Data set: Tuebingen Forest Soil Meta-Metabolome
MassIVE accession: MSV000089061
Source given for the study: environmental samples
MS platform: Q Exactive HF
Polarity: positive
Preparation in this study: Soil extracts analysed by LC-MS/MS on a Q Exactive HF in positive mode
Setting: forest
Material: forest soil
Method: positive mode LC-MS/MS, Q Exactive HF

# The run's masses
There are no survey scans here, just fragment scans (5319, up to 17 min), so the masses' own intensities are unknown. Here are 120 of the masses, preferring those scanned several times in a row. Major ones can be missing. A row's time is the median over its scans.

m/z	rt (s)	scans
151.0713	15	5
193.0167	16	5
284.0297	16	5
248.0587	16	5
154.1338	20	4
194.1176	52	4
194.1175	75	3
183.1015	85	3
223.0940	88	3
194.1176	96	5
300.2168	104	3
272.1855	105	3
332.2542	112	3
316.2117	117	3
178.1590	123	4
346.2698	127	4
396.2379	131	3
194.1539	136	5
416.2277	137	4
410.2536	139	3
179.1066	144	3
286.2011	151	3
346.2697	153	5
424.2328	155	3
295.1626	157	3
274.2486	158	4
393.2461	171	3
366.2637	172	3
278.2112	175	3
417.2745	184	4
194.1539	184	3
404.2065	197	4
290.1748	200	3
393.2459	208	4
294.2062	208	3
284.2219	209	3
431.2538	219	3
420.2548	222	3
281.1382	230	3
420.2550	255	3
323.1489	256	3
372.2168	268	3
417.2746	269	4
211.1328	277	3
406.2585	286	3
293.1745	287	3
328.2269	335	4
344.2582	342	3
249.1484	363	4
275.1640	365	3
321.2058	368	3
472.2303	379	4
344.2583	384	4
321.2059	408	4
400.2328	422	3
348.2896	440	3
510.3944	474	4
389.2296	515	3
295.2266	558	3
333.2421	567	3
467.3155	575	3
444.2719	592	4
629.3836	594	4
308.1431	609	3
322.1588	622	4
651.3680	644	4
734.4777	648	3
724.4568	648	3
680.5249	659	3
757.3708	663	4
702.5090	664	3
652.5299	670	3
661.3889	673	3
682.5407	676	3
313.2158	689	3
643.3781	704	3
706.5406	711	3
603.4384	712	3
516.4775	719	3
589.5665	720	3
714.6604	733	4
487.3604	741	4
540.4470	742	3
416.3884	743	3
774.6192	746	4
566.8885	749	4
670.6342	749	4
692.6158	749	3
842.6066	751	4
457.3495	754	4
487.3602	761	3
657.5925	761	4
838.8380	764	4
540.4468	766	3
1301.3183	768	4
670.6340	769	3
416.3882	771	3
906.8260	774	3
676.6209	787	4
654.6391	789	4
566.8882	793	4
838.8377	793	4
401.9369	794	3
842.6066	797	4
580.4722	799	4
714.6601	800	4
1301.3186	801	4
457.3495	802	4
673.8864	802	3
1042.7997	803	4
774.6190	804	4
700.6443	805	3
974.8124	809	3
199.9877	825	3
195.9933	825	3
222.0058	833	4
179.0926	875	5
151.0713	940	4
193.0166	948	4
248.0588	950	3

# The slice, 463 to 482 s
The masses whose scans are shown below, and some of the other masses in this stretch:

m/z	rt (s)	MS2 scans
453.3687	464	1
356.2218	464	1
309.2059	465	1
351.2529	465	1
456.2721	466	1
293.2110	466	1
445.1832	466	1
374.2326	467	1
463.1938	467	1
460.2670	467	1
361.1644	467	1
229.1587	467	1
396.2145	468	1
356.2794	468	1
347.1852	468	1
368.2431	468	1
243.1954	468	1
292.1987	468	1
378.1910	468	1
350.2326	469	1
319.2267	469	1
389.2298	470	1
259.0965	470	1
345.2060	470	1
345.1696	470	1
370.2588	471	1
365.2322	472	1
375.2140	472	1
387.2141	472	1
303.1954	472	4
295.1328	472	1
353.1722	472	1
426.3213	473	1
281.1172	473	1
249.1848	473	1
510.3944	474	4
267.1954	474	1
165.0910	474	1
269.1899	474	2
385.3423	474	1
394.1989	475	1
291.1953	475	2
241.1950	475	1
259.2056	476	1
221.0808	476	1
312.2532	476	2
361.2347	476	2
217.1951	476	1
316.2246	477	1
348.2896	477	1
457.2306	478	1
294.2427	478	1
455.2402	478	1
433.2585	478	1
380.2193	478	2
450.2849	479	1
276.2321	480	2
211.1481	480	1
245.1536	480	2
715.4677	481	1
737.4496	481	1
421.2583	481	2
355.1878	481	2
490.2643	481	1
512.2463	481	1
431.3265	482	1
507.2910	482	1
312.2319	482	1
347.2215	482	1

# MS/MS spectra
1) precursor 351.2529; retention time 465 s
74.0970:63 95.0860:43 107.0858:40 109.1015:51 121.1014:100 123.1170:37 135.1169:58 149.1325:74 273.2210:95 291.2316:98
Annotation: Likely formula C21H34O4 ([M+H]+, ion C21H35O4+). Class: Prenol lipids.
Fragment ions: 95.0860: C7H11+; 107.0858: C8H11+; 109.1015: C8H13+; 149.1325: C11H17+; 273.2210: C19H29O+ (C2H6O3 lost); 291.2316: C19H31O2+ (C2H4O2 lost)

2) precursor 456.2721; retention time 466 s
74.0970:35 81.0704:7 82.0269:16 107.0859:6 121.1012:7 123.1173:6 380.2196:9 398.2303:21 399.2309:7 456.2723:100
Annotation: Low-mass fragments fit 107.0859 C8H11+, 81.0704 C6H9+, 74.0970 C4H12N+. No confident formula. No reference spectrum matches.

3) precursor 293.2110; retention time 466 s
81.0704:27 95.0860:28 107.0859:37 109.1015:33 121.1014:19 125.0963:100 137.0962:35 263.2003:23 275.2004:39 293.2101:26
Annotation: Composition C18H29O3+; not identified further.
Fragment ions: 81.0704: C6H9+; 95.0860: C7H11+; 107.0859: C8H11+; 109.1015: C8H13+; 125.0963: C8H13O+; 137.0962: C9H13O+; 263.2003: C17H27O2+ (CH2O lost); 275.2004: C18H27O2+ (H2O lost); 293.2101: C18H29O3+ (precursor)

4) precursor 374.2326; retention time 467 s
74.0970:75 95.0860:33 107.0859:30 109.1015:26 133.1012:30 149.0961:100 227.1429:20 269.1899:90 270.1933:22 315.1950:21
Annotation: Composition C22H32NO4+; not identified further.
Fragment ions: 74.0970: C4H12N+; 95.0860: C7H11+; 107.0859: C8H11+; 109.1015: C8H13+; 227.1429: C16H19O+; 269.1899: C19H25O+; 315.1950: C20H27O3+ (C2H5NO lost)

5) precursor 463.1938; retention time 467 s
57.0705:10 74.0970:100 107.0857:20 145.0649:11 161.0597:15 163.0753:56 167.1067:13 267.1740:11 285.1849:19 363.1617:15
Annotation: Ion formula probably C22H32NaO9+. This ion alone may not settle the call.
Fragment ions: 57.0705: C4H9+; 107.0857: C8H11+; 145.0649: C10H9O+; 161.0597: C10H9O2+; 163.0753: C10H11O2+; 167.1067: C10H15O2+; 267.1740: C19H23O+; 285.1849: C19H25O2+

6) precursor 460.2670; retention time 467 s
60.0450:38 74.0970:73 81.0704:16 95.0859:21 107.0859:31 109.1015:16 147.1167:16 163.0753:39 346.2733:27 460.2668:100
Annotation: Ion formula probably C24H39NNaO6+. This ion alone may not settle the call.
Fragment ions: 60.0450: C2H6NO+; 74.0970: C4H12N+; 81.0704: C6H9+; 95.0859: C7H11+; 107.0859: C8H11+; 109.1015: C8H13+; 163.0753: C10H11O2+; 460.2668: C24H39NNaO6+ (precursor)

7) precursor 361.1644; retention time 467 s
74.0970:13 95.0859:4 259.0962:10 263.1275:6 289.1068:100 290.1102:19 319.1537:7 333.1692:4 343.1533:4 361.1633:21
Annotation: Composition C20H25O6+; not identified further.
Fragment ions: 95.0859: C7H11+; 259.0962: C15H15O4+; 263.1275: C15H19O4+ (C5H6O2 lost); 289.1068: C16H17O5+ (C4H8O lost); 319.1537: C18H23O5+ (C2H2O lost); 333.1692: C19H25O5+ (CO lost); 361.1633: C20H25O6+ (precursor)

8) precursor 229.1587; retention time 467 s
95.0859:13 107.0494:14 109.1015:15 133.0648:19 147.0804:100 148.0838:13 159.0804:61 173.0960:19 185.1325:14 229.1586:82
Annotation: Composition C16H21O+; not identified further.
Fragment ions: 95.0859: C7H11+; 107.0494: C7H7O+; 109.1015: C8H13+; 133.0648: C9H9O+ (C7H12 lost); 147.0804: C10H11O+ (C6H10 lost); 159.0804: C11H11O+ (C5H10 lost); 173.0960: C12H13O+ (C4H8 lost); 185.1325: C14H17+ (C2H4O lost); 229.1586: C16H21O+ (precursor)

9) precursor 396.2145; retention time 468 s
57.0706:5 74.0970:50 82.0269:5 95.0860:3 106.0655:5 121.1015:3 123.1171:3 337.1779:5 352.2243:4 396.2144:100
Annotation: Likely formula C22H31NO4 ([M+Na]+, ion C22H31NNaO4+).
Fragment ions: 57.0706: C4H9+; 74.0970: C4H12N+; 82.0269: C2H5NNaO+; 95.0860: C7H11+; 106.0655: C7H8N+; 337.1779: C20H26NaO3+ (C2H5NO lost); 352.2243: C21H31NNaO2+ (CO2 lost); 396.2144: C22H31NNaO4+ (precursor)

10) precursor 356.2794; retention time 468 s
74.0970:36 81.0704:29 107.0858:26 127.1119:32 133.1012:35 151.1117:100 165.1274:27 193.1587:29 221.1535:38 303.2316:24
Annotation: Composition C20H38NO4+; not identified further.
Fragment ions: 81.0704: C6H9+; 107.0858: C8H11+; 127.1119: C8H15O+; 151.1117: C10H15O+; 165.1274: C11H17O+; 193.1587: C13H21O+; 303.2316: C20H31O2+ (2 H2O + NH3 lost)

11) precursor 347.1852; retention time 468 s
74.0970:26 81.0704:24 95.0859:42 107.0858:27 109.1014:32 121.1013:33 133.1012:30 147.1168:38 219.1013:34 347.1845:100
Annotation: Composition C20H27O5+; not identified further. Class: Prenol lipids.
Fragment ions: 81.0704: C6H9+; 95.0859: C7H11+; 107.0858: C8H11+; 109.1014: C8H13+; 219.1013: C13H15O3+; 347.1845: C20H27O5+ (precursor)

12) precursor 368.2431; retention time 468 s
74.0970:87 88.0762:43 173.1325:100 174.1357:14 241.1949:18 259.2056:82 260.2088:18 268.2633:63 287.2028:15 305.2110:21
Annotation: Composition C20H34NO5+; not identified further.
Fragment ions: 241.1949: C18H25+; 259.2056: C18H27O+; 268.2633: C17H34NO+ (C3O4 lost); 305.2110: C19H29O3+ (CH5NO2 lost)

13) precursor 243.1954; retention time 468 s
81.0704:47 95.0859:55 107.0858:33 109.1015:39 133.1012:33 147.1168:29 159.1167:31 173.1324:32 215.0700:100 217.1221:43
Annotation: Ion formula probably C14H27O3+.
Fragment ions: 81.0704: C6H9+; 95.0859: C7H11+; 107.0858: C8H11+; 109.1015: C8H13+

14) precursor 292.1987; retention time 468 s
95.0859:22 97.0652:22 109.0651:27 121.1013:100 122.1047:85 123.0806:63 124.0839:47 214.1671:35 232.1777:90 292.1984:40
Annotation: Likely formula C18H26O3 ([M+H]+, ion C18H27O3+). The selected precursor is its M+1 isotope peak.

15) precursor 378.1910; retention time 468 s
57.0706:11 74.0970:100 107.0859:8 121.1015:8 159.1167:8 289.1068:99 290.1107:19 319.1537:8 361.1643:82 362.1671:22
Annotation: Composition C20H28NO6+; not identified further.
Fragment ions: 57.0706: C4H9+; 107.0859: C8H11+; 289.1068: C16H17O5+ (C4H11NO lost); 319.1537: C18H23O5+ (C2H5NO lost); 361.1643: C20H25O6+ (NH3 lost)

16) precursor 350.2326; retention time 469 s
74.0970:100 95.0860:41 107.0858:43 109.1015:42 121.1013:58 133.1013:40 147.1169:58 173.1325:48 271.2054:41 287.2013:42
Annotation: Composition C20H32NO4+; not identified further.
Fragment ions: 95.0860: C7H11+; 107.0858: C8H11+; 109.1015: C8H13+; 271.2054: C19H27O+ (CH5NO3 lost); 287.2013: C19H27O2+ (CH5NO2 lost)

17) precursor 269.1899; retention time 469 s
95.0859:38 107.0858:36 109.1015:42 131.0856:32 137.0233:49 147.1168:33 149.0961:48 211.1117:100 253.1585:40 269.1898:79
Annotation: Composition C19H25O+; not identified further.
Fragment ions: 95.0859: C7H11+; 107.0858: C8H11+; 109.1015: C8H13+; 211.1117: C15H15O+ (C4H10 lost); 253.1585: C18H21O+ (CH4 lost); 269.1898: C19H25O+ (precursor)

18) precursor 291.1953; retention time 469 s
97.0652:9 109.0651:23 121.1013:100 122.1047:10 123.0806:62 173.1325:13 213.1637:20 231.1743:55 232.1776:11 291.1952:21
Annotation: Likely formula C18H26O3 ([M+H]+, ion C18H27O3+).
Fragment ions: 97.0652: C6H9O+; 109.0651: C7H9O+; 123.0806: C8H11O+; 213.1637: C16H21+ (C2H6O3 lost); 231.1743: C16H23O+ (C2H4O2 lost); 291.1952: C18H27O3+ (precursor)
Chance of each structure for C18H26O3 [M+H]+: COC(=O)C1(C)CCCC2(C)C3CCC(=O)C=C3CCC12 28%; COC(=O)C1(C)CCCC2(C)C3=CC(=O)CCC3CCC12 6%; C=C1CCC2C(C(=O)OC)CCCC2(C)C1C=CC(C)=O 5%; something else 61%

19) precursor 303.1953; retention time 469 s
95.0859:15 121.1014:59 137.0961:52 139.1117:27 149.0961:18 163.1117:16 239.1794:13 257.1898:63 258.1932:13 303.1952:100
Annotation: Likely formula C19H26O3 ([M+H]+, ion C19H27O3+). Class: Prenol lipids.
Fragment ions: 95.0859: C7H11+; 137.0961: C9H13O+; 139.1117: C9H15O+; 163.1117: C11H15O+; 239.1794: C18H23+ (CH2O2 + H2O lost); 257.1898: C18H25O+ (CH2O2 lost); 303.1952: C19H27O3+ (precursor)
Chance of each structure for C19H26O3 [M+H]+: CC1(C(=O)O)CCCC2(C)C3=CCC4CC3(CCC12)CC4=O 14%; CC12CCCC3(COC1=O)C1CCC4CC1(CCC23)CC4=O 10%; CC12CCCC3(OC1=O)C2CCC12CC(=O)C(CCC13C)C2 5%; something else 71%

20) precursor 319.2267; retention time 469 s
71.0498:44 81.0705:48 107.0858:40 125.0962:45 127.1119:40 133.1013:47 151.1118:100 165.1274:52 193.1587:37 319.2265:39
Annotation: Likely formula C20H30O3 ([M+H]+, ion C20H31O3+).
Fragment ions: 71.0498: C4H7O+; 81.0705: C6H9+; 107.0858: C8H11+; 125.0962: C8H13O+; 127.1119: C8H15O+; 151.1118: C10H15O+; 165.1274: C11H17O+; 193.1587: C13H21O+; 319.2265: C20H31O3+ (precursor)

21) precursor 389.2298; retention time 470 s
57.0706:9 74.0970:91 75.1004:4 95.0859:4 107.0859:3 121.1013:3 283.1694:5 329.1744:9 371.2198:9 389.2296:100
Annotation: Composition C21H34NaO5+; not identified further. This ion alone may not settle the call.

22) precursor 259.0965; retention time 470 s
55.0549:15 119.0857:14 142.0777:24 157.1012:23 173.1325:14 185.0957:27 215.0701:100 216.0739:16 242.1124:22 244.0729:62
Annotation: Likely formula C15H14O4 ([M+H]+, ion C15H15O4+).
Fragment ions: 55.0549: C4H7+; 119.0857: C9H11+; 142.0777: C11H10+•; 157.1012: C12H13+; 185.0957: C13H13O+ (C2H2O3 lost); 215.0701: C13H11O3+ (C2H4O lost); 244.0729: C14H12O4+•

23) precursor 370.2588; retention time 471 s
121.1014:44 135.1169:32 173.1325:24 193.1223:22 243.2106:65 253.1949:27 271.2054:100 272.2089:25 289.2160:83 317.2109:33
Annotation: Likely formula C20H32O5 ([M+NH4]+, ion C20H36NO5+).
Fragment ions: 193.1223: C12H17O2+; 243.2106: C18H27+; 253.1949: C19H25+; 271.2054: C19H27O+; 289.2160: C19H29O2+; 317.2109: C20H29O3+ (2 H2O + NH3 lost)

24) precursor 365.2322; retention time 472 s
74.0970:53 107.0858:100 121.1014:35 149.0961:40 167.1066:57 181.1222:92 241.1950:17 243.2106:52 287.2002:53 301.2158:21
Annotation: Likely formula C21H32O5 ([M+H]+, ion C21H33O5+).
Fragment ions: 107.0858: C8H11+; 167.1066: C10H15O2+; 181.1222: C11H17O2+; 241.1950: C18H25+; 243.2106: C18H27+; 287.2002: C19H27O2+ (C2H6O3 lost); 301.2158: C20H29O2+ (CH2O2 + H2O lost)

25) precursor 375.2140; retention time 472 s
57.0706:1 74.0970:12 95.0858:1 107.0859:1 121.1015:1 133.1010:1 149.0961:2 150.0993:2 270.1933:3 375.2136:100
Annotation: Elutes with scan 23, and the two masses fit one molecule, C20H32O5, as [M+NH4]+ there and [M+Na]+ here. The ion is then C20H32NaO5+.

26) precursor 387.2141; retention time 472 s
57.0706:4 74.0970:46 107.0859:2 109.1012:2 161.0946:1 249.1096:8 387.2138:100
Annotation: Comes out with scan 24, and the two masses fit one molecule, C21H32O5, as [M+H]+ there and [M+Na]+ here. The ion is then C21H32NaO5+.

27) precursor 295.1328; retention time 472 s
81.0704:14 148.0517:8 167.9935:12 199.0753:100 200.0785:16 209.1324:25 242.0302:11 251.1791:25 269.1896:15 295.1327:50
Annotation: Composition C19H19O3+; not identified further.
Fragment ions: 81.0704: C6H9+; 199.0753: C13H11O2+ (C6H8O lost); 209.1324: C16H17+ (C3H2O3 lost); 295.1327: C19H19O3+ (precursor)

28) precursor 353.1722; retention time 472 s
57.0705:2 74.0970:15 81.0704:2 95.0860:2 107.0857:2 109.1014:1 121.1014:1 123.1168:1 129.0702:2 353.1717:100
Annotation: Ion formula probably C20H26NaO4+.

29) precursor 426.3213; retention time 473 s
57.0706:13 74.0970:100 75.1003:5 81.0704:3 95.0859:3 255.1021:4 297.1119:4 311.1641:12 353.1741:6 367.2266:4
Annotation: Composition C24H44NO5+; not identified further.
Fragment ions: 57.0706: C4H9+

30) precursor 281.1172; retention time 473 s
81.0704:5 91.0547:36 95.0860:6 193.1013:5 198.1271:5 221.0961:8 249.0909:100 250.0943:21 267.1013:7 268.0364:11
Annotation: Likely formula C18H16O3 ([M+H]+, ion C18H17O3+).
Fragment ions: 81.0704: C6H9+; 91.0547: C7H7+; 95.0860: C7H11+; 193.1013: C15H13+ (C3H4O3 lost); 221.0961: C16H13O+ (C2H4O2 lost); 249.0909: C17H13O2+ (CH4O lost); 267.1013: C17H15O3+ (CH2 lost)

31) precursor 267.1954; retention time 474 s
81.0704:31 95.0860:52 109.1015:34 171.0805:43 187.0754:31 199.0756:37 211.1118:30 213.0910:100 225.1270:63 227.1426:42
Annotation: Ion formula probably C16H27O3+. Much of the strong signal is not assigned to this ion.

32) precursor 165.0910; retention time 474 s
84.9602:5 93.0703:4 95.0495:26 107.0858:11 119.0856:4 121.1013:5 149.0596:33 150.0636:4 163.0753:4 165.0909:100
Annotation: Composition C10H13O2+; not identified further.
Fragment ions: 93.0703: C7H9+ (C3H4O2 lost); 95.0495: C6H7O+ (C4H6O lost); 107.0858: C8H11+ (C2H2O2 lost); 119.0856: C9H11+ (CH2O2 lost); 149.0596: C9H9O2+ (CH4 lost); 165.0909: C10H13O2+ (precursor)

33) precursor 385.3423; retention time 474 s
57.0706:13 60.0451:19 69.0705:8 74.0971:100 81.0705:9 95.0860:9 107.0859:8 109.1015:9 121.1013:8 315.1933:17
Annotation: Ion formula probably C22H45N2O3+. This ion alone may not settle the call.
Fragment ions: 57.0706: C4H9+; 60.0451: C2H6NO+; 69.0705: C5H9+; 74.0971: C4H12N+; 81.0705: C6H9+; 95.0860: C7H11+; 107.0859: C8H11+; 109.1015: C8H13+

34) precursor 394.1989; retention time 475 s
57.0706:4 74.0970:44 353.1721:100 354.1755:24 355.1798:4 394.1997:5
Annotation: Likely formula C22H29NO4 ([M+Na]+, ion C22H29NNaO4+). This ion alone may not settle the call.
Fragment ions: 57.0706: C4H9+; 74.0970: C4H12N+; 353.1721: C20H26NaO4+ (C2H3N lost); 394.1997: C22H29NNaO4+ (precursor)

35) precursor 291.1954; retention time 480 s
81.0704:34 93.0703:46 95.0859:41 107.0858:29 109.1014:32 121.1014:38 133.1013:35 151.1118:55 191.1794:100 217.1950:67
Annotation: Composition C18H27O3+; not identified further.
Fragment ions: 81.0704: C6H9+; 93.0703: C7H9+; 95.0859: C7H11+; 107.0858: C8H11+; 109.1014: C8H13+; 151.1118: C10H15O+; 191.1794: C14H23+; 217.1950: C16H25+ (C2H2O3 lost)

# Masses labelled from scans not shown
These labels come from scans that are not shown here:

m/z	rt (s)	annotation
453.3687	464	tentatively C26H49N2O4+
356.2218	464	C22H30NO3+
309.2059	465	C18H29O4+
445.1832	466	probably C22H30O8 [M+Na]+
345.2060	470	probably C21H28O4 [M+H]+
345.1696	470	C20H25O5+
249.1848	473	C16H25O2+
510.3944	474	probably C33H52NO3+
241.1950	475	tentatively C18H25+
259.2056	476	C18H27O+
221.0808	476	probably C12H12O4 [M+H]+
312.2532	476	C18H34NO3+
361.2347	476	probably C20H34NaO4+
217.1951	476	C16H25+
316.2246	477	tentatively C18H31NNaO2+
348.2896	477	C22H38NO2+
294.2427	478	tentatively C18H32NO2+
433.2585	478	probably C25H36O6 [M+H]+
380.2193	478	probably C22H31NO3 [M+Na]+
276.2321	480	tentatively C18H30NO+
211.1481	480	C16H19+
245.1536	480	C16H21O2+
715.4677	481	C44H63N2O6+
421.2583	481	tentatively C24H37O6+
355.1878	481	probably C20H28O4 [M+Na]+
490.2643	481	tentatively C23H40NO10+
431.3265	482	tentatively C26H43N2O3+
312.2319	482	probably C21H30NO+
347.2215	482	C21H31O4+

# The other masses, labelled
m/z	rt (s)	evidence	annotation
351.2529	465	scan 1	probably C21H34O4 [M+H]+
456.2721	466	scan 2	unassigned
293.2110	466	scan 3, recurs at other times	C18H29O3+ (perhaps background, or a peak's tail)
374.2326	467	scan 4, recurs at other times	C22H32NO4+ (perhaps background, or a peak's tail)
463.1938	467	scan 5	tentatively C22H32NaO9+
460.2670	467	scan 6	tentatively C24H39NNaO6+
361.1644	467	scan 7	C20H25O6+
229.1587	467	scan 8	C16H21O+
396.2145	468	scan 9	probably C22H31NO4 [M+Na]+
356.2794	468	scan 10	C20H38NO4+
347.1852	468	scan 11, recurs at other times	C20H27O5+ (perhaps background, or a peak's tail)
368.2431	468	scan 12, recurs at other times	C20H34NO5+ (perhaps background, or a peak's tail)
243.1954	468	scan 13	tentatively C14H27O3+
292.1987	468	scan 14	perhaps an isotope peak of C18H27O3+
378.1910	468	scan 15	C20H28NO6+
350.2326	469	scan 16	C20H32NO4+
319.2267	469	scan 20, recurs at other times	probably C20H30O3 [M+H]+ (perhaps background, or a peak's tail)
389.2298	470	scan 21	probably C21H34NaO5+
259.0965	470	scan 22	probably C15H14O4 [M+H]+
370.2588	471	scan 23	probably C20H32O5 [M+NH4]+
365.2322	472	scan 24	probably C21H32O5 [M+H]+
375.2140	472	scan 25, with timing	probably [M+Na]+ of the molecule that gives 370.2588 (C20H32O5)
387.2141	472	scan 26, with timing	probably [M+Na]+ of the molecule that gives 365.2322 (C21H32O5)
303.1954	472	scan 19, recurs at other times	probably C19H26O3 [M+H]+ (perhaps background, or a peak's tail)
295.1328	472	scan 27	C19H19O3+
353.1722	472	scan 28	tentatively C20H26NaO4+
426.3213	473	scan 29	C24H44NO5+
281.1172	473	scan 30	probably C18H16O3 [M+H]+
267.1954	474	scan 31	tentatively C16H27O3+ (the spectrum may be mixed)
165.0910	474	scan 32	C10H13O2+
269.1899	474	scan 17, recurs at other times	C19H25O+ (perhaps background, or a peak's tail)
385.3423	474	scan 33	tentatively C22H45N2O3+
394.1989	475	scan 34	probably C22H29NO4 [M+Na]+
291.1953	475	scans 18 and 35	probably C18H26O3 [M+H]+
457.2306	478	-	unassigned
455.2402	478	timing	probably [M+Na]+ of the molecule that gives 433.2585 (C25H36O6)
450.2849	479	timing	probably [M+NH4]+ of the molecule that gives 433.2585 (C25H36O6)
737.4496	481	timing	probably [2M+Na]+ of the molecule that gives 380.2193 (C22H31NO3)
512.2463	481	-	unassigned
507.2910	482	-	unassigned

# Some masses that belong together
- At 471 s, 2 masses probably come from one molecule, C20H32O5: 370.2588 [M+NH4]+ and 375.2140 [M+Na]+.
- At 472 s, 2 masses probably come from one molecule, C21H32O5: 365.2322 [M+H]+ and 387.2141 [M+Na]+.
- At 478 s, 3 masses probably come from one molecule, C25H36O6: 433.2585 [M+H]+, 455.2402 [M+Na]+ and 450.2849 [M+NH4]+.
- At 478 s, 2 masses probably come from one molecule, C22H31NO3: 380.2193 [M+Na]+ and 737.4496 [2M+Na]+.